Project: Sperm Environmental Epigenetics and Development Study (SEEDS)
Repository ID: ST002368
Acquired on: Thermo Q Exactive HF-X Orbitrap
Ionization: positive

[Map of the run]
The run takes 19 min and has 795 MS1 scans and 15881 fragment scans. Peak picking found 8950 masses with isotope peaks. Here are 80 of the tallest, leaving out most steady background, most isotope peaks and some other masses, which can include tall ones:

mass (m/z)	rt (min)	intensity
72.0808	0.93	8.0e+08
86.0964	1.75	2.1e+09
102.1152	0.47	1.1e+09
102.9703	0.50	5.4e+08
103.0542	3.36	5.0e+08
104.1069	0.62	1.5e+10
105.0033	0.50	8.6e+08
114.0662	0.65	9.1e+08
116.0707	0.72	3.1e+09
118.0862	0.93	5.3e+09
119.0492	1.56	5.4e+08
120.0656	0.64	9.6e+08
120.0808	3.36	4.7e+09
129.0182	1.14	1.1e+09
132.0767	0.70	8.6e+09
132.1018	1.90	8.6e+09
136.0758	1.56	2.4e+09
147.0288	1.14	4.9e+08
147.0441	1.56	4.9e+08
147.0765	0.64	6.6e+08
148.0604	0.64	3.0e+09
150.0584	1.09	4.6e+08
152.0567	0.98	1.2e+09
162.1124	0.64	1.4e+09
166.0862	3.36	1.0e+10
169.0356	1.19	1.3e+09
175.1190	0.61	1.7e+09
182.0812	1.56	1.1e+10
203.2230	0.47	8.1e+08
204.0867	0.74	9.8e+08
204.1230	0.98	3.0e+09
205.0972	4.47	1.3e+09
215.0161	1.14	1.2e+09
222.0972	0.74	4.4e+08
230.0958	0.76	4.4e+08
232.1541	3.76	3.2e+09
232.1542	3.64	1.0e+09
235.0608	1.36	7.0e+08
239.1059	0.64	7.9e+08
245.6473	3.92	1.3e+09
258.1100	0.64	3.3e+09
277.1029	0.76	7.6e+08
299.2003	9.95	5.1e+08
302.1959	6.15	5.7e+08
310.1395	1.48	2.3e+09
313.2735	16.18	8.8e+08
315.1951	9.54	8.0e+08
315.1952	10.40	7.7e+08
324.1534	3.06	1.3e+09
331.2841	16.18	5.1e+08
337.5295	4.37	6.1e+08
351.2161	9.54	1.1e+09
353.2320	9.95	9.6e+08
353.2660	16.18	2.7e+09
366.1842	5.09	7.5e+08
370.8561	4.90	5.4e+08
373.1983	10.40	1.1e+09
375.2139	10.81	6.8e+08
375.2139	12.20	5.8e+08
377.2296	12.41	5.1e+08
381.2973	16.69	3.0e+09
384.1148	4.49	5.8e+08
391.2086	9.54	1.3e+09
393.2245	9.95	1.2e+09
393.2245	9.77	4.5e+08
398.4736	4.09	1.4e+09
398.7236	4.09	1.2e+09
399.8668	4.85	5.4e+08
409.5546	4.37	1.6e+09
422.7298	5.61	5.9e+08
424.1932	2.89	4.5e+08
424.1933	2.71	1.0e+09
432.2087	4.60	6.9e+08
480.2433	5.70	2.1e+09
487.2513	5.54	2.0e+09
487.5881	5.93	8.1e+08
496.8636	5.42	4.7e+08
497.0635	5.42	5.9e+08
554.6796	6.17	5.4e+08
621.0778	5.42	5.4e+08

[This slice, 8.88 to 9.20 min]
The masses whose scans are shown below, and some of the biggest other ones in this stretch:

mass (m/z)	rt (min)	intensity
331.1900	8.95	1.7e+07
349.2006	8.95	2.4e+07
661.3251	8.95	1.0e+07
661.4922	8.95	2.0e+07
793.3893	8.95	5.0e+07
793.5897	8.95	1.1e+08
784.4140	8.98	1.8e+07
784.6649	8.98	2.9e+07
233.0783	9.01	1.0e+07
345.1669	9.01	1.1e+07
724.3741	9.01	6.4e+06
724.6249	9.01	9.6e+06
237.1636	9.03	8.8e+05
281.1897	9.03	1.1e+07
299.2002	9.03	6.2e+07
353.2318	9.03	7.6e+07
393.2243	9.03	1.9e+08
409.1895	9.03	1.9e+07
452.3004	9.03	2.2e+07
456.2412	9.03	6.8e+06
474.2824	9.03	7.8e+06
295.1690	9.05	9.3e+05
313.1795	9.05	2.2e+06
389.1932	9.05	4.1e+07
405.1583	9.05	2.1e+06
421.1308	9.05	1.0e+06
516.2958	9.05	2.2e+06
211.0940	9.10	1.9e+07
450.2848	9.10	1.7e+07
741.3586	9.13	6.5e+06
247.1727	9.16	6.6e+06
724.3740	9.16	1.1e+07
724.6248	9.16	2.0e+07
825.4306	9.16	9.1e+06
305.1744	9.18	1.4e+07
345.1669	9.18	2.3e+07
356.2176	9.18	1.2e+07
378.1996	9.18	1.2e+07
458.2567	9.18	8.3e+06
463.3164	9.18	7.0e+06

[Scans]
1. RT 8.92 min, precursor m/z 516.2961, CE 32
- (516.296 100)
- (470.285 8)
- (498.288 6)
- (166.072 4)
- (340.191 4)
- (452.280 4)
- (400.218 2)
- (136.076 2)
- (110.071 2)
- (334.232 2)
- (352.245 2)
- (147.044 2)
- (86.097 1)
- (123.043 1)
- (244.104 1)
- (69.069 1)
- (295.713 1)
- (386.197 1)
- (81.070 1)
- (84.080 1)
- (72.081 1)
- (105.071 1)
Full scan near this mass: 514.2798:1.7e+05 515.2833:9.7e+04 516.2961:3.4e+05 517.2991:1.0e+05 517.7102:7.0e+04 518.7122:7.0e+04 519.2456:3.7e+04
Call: Ion C29H42NO7+, likely [M+H]+ of C29H41NO7; structure open.

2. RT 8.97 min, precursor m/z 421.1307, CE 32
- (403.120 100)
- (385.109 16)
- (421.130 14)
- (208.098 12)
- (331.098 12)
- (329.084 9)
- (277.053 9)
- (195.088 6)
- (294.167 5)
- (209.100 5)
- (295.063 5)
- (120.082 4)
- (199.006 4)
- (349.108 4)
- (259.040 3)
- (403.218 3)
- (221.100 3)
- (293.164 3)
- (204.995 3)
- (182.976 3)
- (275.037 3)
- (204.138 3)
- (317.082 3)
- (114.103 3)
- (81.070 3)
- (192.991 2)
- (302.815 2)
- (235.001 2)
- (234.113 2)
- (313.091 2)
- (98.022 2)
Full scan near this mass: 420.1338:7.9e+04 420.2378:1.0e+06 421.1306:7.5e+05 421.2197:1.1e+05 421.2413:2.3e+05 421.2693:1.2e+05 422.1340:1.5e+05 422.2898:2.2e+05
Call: Neutral losses: H2O to 403.120, 2 H2O to 385.109. Formula: undetermined. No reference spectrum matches.

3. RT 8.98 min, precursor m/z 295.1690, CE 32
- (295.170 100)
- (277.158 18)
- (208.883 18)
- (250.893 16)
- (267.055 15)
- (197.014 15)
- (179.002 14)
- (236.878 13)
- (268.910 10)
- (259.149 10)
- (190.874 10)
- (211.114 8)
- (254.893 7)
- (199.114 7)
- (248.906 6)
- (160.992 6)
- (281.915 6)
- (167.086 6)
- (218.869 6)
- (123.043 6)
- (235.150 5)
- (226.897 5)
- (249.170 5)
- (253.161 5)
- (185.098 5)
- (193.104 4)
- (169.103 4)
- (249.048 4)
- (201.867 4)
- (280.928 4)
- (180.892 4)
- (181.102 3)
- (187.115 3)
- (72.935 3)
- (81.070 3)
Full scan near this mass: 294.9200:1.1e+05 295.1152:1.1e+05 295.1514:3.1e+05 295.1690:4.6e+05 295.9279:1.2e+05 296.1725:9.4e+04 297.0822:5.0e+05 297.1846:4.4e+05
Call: Ion formula C20H23O2+; adduct and structure open. May be an in-source fragment. The spectrum may be mixed.

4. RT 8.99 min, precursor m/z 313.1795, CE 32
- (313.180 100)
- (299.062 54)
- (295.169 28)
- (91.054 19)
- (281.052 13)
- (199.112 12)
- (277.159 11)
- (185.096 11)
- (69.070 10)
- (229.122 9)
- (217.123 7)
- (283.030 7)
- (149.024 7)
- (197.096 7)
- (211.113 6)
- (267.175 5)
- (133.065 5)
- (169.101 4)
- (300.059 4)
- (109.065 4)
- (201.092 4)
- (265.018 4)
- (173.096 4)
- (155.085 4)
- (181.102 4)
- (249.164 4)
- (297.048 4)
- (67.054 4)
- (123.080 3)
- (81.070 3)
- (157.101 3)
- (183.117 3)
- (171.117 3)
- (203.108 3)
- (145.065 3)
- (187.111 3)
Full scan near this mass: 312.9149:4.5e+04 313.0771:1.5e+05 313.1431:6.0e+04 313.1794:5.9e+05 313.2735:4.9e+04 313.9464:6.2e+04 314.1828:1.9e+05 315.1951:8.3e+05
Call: Neutral losses: H2O to 295.169, 2 H2O to 277.159. Small ions: 171.117 C13H15+, 169.101 C13H13+, 157.101 C12H13+, 155.085 C12H11+, 109.065 C7H9O+, 91.054 C7H7+, 81.070 C6H9+, 69.070 C5H9+, 67.054 C5H7+. Possible markers: 91.054 (benzyl or tropylium). Formula: undetermined. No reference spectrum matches.

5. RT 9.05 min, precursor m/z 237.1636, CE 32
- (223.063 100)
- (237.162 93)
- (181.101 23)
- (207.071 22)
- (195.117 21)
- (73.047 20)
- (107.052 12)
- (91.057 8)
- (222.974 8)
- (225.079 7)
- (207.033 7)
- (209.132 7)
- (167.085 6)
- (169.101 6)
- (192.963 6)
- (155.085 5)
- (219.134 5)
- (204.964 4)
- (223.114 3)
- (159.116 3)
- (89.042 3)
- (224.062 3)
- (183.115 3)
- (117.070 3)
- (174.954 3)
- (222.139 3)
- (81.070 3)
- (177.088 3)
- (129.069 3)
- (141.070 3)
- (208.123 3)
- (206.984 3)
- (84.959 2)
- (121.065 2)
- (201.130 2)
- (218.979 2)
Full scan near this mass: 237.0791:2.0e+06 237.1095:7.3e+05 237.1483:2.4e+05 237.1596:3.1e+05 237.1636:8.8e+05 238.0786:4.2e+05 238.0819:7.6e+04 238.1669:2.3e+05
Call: Likely siloxane background ion. This scan alone may not settle the call. The spectrum may be mixed.

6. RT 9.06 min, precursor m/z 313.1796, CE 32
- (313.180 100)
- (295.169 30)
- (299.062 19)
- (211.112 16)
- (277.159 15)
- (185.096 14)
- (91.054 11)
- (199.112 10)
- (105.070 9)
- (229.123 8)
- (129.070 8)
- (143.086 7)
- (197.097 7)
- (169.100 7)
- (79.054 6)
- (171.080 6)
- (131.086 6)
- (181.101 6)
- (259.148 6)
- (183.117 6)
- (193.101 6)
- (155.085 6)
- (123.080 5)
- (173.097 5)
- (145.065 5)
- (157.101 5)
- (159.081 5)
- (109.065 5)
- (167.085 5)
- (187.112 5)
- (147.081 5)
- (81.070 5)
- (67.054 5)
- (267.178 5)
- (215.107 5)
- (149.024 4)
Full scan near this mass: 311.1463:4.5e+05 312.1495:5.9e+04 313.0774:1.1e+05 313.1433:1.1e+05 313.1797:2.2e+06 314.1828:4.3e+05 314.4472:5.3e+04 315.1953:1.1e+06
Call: Neutral losses: H2O to 295.169, 2 H2O to 277.159, 3 H2O to 259.148. Small ions: 157.101 C12H13+, 155.085 C12H11+, 143.086 C11H11+, 131.086 C10H11+, 129.070 C10H9+, 123.080 C8H11O+, 109.065 C7H9O+, 105.070 C8H9+, 91.054 C7H7+, 81.070 C6H9+, 79.054 C6H7+, 67.054 C5H7+. Possible markers: 91.054 (benzyl or tropylium). Formula: undetermined. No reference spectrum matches.

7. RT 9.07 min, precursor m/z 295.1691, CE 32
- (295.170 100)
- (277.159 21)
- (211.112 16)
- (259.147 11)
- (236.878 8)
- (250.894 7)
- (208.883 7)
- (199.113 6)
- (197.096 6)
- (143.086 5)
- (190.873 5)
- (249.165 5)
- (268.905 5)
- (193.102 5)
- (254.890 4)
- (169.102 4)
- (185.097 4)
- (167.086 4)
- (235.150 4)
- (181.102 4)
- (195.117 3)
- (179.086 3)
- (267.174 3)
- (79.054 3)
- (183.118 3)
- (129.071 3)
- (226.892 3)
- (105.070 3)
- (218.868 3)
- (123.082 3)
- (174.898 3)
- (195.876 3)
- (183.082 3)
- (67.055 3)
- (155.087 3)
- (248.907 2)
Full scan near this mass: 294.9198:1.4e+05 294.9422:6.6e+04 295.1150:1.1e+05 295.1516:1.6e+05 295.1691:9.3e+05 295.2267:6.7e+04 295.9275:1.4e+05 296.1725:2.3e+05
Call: Best ion formula, uncertain: C20H23O2+.
Assigned peaks:
67.055 = C5H7+
79.054 = C6H7+
105.070 = C8H9+ (C12H14O2 lost)
129.071 = C10H9+ (C10H14O2 lost)
143.086 = C11H11+ (C9H12O2 lost)
167.086 = C13H11+ (C7H12O2 lost)
169.102 = C13H13+ (C7H10O2 lost)
179.086 = C14H11+ (C6H12O2 lost)
181.102 = C14H13+ (C6H10O2 lost)
185.097 = C13H13O+ (C7H10O lost)
193.102 = C15H13+ (C5H10O2 lost)
195.117 = C15H15+ (C5H8O2 lost)
197.096 = C14H13O+ (C6H10O lost)
199.113 = C14H15O+ (C6H8O lost)
211.112 = C15H15O+ (C5H8O lost)
249.165 = C19H21+ (CH2O2 lost)
267.174 = C19H23O+ (CO lost)
277.159 = C20H21O+ (H2O lost)
295.170 = C20H23O2+ precursor

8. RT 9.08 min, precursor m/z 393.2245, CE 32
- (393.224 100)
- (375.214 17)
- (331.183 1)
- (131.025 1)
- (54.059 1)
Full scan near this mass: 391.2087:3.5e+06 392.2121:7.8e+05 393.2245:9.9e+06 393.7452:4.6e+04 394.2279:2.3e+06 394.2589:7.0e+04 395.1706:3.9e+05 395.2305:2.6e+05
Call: Best ion formula, uncertain: C20H34NaO6+.
Assigned peaks:
375.214 = C20H32NaO5+ (H2O lost)
393.224 = C20H34NaO6+ precursor

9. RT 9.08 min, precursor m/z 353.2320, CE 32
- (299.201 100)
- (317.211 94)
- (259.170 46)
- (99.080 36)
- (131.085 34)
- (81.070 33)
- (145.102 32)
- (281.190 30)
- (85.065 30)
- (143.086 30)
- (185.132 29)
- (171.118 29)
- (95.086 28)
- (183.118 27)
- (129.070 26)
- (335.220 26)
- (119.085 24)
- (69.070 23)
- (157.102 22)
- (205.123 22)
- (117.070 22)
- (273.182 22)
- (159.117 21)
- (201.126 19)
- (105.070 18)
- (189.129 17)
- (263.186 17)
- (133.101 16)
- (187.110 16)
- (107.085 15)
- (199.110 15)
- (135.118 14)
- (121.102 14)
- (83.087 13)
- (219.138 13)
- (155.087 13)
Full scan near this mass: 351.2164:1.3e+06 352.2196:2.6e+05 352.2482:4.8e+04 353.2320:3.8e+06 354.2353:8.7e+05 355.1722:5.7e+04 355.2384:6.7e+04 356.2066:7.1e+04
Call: Ion formula C20H33O5+; adduct and structure open.
Assigned peaks:
69.070 = C5H9+
81.070 = C6H9+
83.087 = C6H11+
85.065 = C5H9O+
95.086 = C7H11+
99.080 = C6H11O+
105.070 = C8H9+
107.085 = C8H11+
117.070 = C9H9+
119.085 = C9H11+
129.070 = C10H9+
131.085 = C10H11+
133.101 = C10H13+
135.118 = C10H15+
143.086 = C11H11+
145.102 = C11H13+
157.102 = C12H13+
159.117 = C12H15+ (C8H18O5 lost)
171.118 = C13H15+
185.132 = C14H17+
205.123 = C13H17O2+ (C7H16O3 lost)
219.138 = C14H19O2+ (C6H14O3 lost)
259.170 = C17H23O2+
263.186 = C13H27O5+ (C7H6 lost)
281.190 = C20H25O+
299.201 = C20H27O2+ (3 H2O lost)
317.211 = C20H29O3+ (2 H2O lost)
Chance of each structure:
PGI2, CCCCCC(O)C=CC1C(O)CC2OC(=CCCCC(=O)O)CC21 as [M+H]+ (0.07)
PGF3alpha (LMFA03010138), CCC=CCC(O)C=CC1C(O)CC(O)C1CC=CCCCC(=O)O as [M+H]+ (0.04)
20-hydroxy-PGF2alpha (LMFA03010029), O=C(O)CCCC=CCC1C(O)CC(O)C1C=CC(O)CCCCCO as [M+H-H2O]+ (0.04)
none of these (0.85)

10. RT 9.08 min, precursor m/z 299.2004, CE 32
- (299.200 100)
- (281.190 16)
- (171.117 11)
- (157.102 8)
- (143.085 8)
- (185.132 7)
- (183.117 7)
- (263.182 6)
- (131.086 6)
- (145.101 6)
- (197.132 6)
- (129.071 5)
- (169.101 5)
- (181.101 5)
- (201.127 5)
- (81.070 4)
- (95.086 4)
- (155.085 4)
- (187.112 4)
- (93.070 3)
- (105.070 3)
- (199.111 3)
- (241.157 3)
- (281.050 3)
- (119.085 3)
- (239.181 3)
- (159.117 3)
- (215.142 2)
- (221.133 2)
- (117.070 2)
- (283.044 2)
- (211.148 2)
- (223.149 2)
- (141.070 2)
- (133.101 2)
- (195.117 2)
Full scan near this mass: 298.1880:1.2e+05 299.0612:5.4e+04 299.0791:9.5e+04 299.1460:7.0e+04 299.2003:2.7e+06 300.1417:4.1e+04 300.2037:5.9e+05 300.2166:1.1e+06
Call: Ion formula C20H27O2+; adduct and structure open.
Assigned peaks:
81.070 = C6H9+
93.070 = C7H9+
95.086 = C7H11+
105.070 = C8H9+ (C12H18O2 lost)
117.070 = C9H9+ (C11H18O2 lost)
119.085 = C9H11+ (C11H16O2 lost)
131.086 = C10H11+ (C10H16O2 lost)
133.101 = C10H13+ (C10H14O2 lost)
141.070 = C11H9+ (C9H18O2 lost)
143.085 = C11H11+ (C9H16O2 lost)
145.101 = C11H13+ (C9H14O2 lost)
155.085 = C12H11+ (C8H16O2 lost)
159.117 = C12H15+ (C8H12O2 lost)
169.101 = C13H13+ (C7H14O2 lost)
171.117 = C13H15+ (C7H12O2 lost)
181.101 = C14H13+ (C6H14O2 lost)
183.117 = C14H15+ (C6H12O2 lost)
185.132 = C14H17+ (C6H10O2 lost)
187.112 = C13H15O+ (C7H12O lost)
195.117 = C15H15+ (C5H12O2 lost)
197.132 = C15H17+ (C5H10O2 lost)
199.111 = C14H15O+ (C6H12O lost)
201.127 = C14H17O+ (C6H10O lost)
211.148 = C16H19+ (C4H8O2 lost)
215.142 = C15H19O+ (C5H8O lost)
221.133 = C17H17+
223.149 = C17H19+ (C3H8O2 lost)
281.190 = C20H25O+ (H2O lost)
299.200 = C20H27O2+ precursor

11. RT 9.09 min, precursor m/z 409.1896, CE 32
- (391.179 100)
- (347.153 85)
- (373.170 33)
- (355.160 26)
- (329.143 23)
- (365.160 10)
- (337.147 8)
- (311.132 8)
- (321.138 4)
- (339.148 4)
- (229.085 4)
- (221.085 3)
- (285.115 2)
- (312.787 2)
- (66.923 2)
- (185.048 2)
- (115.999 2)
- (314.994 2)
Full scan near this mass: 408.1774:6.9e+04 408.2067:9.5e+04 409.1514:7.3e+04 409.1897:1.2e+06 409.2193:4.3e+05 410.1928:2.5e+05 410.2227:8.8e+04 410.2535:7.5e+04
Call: Likely metal adduct ion.

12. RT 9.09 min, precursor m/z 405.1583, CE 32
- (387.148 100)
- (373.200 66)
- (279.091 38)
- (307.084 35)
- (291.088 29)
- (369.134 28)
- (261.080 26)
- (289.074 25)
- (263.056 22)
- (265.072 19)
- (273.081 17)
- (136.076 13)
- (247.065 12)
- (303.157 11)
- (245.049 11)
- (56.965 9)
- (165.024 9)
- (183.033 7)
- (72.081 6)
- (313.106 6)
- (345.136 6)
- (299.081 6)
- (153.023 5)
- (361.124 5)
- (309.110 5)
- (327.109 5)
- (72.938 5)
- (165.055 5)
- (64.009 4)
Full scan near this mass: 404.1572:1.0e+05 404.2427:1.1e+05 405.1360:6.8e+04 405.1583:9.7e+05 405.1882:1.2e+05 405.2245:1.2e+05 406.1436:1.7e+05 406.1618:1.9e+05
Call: Neutral losses: H2O to 387.148. Small ions: 136.076 C8H10NO+, 72.081 C4H10N+. Formula: undetermined. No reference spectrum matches.

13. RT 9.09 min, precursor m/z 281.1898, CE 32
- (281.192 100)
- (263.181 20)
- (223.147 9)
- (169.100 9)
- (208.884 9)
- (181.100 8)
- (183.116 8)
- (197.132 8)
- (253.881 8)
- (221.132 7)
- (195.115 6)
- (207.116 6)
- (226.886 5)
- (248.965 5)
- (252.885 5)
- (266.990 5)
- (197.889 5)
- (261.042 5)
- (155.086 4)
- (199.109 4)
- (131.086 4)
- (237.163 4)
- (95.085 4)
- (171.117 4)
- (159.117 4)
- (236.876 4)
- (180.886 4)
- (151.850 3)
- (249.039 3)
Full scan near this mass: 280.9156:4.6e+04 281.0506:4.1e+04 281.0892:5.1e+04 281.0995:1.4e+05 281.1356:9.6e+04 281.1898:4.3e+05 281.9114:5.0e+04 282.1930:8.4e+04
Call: Small ions: 171.117 C13H15+, 159.117 C12H15+, 155.086 C12H11+, 131.086 C10H11+, 95.085 C7H11+. Formula: undetermined. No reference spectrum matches.

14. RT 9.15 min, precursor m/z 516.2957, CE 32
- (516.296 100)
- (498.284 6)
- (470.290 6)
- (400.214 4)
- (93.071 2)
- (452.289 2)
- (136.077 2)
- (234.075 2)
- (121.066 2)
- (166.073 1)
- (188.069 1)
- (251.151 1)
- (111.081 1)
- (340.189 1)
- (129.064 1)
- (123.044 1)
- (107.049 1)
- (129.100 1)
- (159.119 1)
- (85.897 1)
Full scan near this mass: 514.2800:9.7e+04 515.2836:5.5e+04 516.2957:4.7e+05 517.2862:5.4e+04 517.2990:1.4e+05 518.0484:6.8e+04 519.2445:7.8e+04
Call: Best ion formula, uncertain: C29H42NO7+.
Assigned peaks:
93.071 = C7H9+
107.049 = C7H7O+
111.081 = C7H11O+
121.066 = C8H9O+
123.044 = C7H7O2+
234.075 = C12H12NO4+
251.151 = C14H21NO3+•
340.189 = C18H28O6+•
470.290 = C28H40NO5+ (CH2O2 lost)
498.284 = C29H40NO6+ (H2O lost)
516.296 = C29H42NO7+ precursor
Chance of each structure for C29H41NO7 [M+H]+:
CCC(C)C(C(=O)O)N1Cc2c(cc(O)c3c2OC2(C3)C(C)CCC3C(C)(C)C(O)C(O)CC32C)C1=O (0.34)
none of these (0.66)

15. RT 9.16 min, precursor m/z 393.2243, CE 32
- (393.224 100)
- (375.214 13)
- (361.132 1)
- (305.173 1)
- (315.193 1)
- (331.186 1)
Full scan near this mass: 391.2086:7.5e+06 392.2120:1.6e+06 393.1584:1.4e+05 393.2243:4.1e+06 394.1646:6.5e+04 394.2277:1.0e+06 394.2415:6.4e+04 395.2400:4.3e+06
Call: Ion formula C20H34NaO6+; adduct and structure open.
Assigned peaks:
305.173 = C16H26NaO4+ (C4H8O2 lost)
315.193 = C18H28NaO3+ (C2H6O3 lost)
375.214 = C20H32NaO5+ (H2O lost)
393.224 = C20H34NaO6+ precursor
Chance of each structure for C20H34O6 [M+Na]+:
6-keto-PGF1a, CCCCCC(O)C=CC1C(O)CC(O)C1CC(=O)CCCCC(=O)O (0.36)
grayanotoxin III, CC1(O)CC23CC(O)C4(O)C(CC(O)C4(C)C)C(C)(O)C2CCC1C3O (0.04)
CC1(O)CC23CC1CCC2C(C)(O)C1CC(O)C(C)(C)C1(O)C(O)C3O (0.04)
none of these (0.56)

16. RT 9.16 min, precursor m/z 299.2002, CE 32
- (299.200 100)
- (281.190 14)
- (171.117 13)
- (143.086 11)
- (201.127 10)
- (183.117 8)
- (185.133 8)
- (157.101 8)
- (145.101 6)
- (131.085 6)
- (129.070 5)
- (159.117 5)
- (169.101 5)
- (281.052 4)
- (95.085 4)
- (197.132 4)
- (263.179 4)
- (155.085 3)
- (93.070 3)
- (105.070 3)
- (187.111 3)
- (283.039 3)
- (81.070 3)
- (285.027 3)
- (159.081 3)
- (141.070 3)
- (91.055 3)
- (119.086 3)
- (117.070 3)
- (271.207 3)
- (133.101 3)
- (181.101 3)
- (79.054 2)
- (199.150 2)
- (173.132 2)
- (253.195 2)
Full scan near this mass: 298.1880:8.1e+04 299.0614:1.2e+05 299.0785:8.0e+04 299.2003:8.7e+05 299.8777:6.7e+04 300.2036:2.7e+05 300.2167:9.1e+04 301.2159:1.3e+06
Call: Ion formula C20H27O2+; adduct and structure open.
Assigned peaks:
79.054 = C6H7+
81.070 = C6H9+
91.055 = C7H7+
93.070 = C7H9+
95.085 = C7H11+
105.070 = C8H9+ (C12H18O2 lost)
117.070 = C9H9+ (C11H18O2 lost)
119.086 = C9H11+ (C11H16O2 lost)
129.070 = C10H9+ (C10H18O2 lost)
131.085 = C10H11+ (C10H16O2 lost)
133.101 = C10H13+ (C10H14O2 lost)
141.070 = C11H9+ (C9H18O2 lost)
143.086 = C11H11+ (C9H16O2 lost)
145.101 = C11H13+ (C9H14O2 lost)
155.085 = C12H11+ (C8H16O2 lost)
157.101 = C12H13+ (C8H14O2 lost)
159.081 = C11H11O+ (C9H16O lost)
159.117 = C12H15+ (C8H12O2 lost)
169.101 = C13H13+ (C7H14O2 lost)
171.117 = C13H15+ (C7H12O2 lost)
173.132 = C13H17+ (C7H10O2 lost)
181.101 = C14H13+ (C6H14O2 lost)
183.117 = C14H15+ (C6H12O2 lost)
185.133 = C14H17+ (C6H10O2 lost)
187.111 = C13H15O+ (C7H12O lost)
197.132 = C15H17+ (C5H10O2 lost)
201.127 = C14H17O+ (C6H10O lost)
253.195 = C19H25+ (CH2O2 lost)
263.179 = C20H23+ (2 H2O lost)
271.207 = C19H27O+ (CO lost)
281.190 = C20H25O+ (H2O lost)
299.200 = C20H27O2+ precursor

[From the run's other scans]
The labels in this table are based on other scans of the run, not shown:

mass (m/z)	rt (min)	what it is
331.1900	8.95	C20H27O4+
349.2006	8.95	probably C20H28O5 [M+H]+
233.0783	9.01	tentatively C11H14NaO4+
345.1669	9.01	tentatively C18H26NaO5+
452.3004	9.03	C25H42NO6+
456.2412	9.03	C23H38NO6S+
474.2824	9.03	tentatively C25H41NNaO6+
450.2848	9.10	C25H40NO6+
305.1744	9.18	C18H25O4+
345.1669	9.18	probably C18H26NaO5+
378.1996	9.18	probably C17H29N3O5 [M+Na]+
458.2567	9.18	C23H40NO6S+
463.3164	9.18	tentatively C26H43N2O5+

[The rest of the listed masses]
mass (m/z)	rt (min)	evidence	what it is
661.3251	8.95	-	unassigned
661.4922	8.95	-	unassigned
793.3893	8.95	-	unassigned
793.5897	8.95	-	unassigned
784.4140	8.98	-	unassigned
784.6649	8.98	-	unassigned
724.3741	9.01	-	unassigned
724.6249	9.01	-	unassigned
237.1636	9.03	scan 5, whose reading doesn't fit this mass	unassigned
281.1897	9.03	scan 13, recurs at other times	unassigned (perhaps background, or a peak's tail)
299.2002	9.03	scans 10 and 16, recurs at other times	C20H27O2+ (perhaps background, or a peak's tail)
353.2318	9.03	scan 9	C20H33O5+
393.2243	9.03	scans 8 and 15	tentatively C20H34NaO6+
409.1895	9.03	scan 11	probably a metal adduct ion
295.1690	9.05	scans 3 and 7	probably C20H23O2+ (the spectrum may be mixed)
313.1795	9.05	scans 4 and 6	unassigned
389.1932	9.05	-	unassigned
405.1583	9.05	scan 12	unassigned
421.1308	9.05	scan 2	unassigned
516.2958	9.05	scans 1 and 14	probably C29H41NO7 [M+H]+
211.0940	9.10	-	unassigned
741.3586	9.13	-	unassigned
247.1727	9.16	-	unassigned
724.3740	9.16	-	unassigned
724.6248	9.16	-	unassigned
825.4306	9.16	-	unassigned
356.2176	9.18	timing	probably [M+H]+ of the molecule that gives 378.1996 (C17H29N3O5)

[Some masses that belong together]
- At 9.18 min, 2 masses probably come from one molecule, C17H29N3O5: 378.1996 [M+Na]+ and 356.2176 [M+H]+.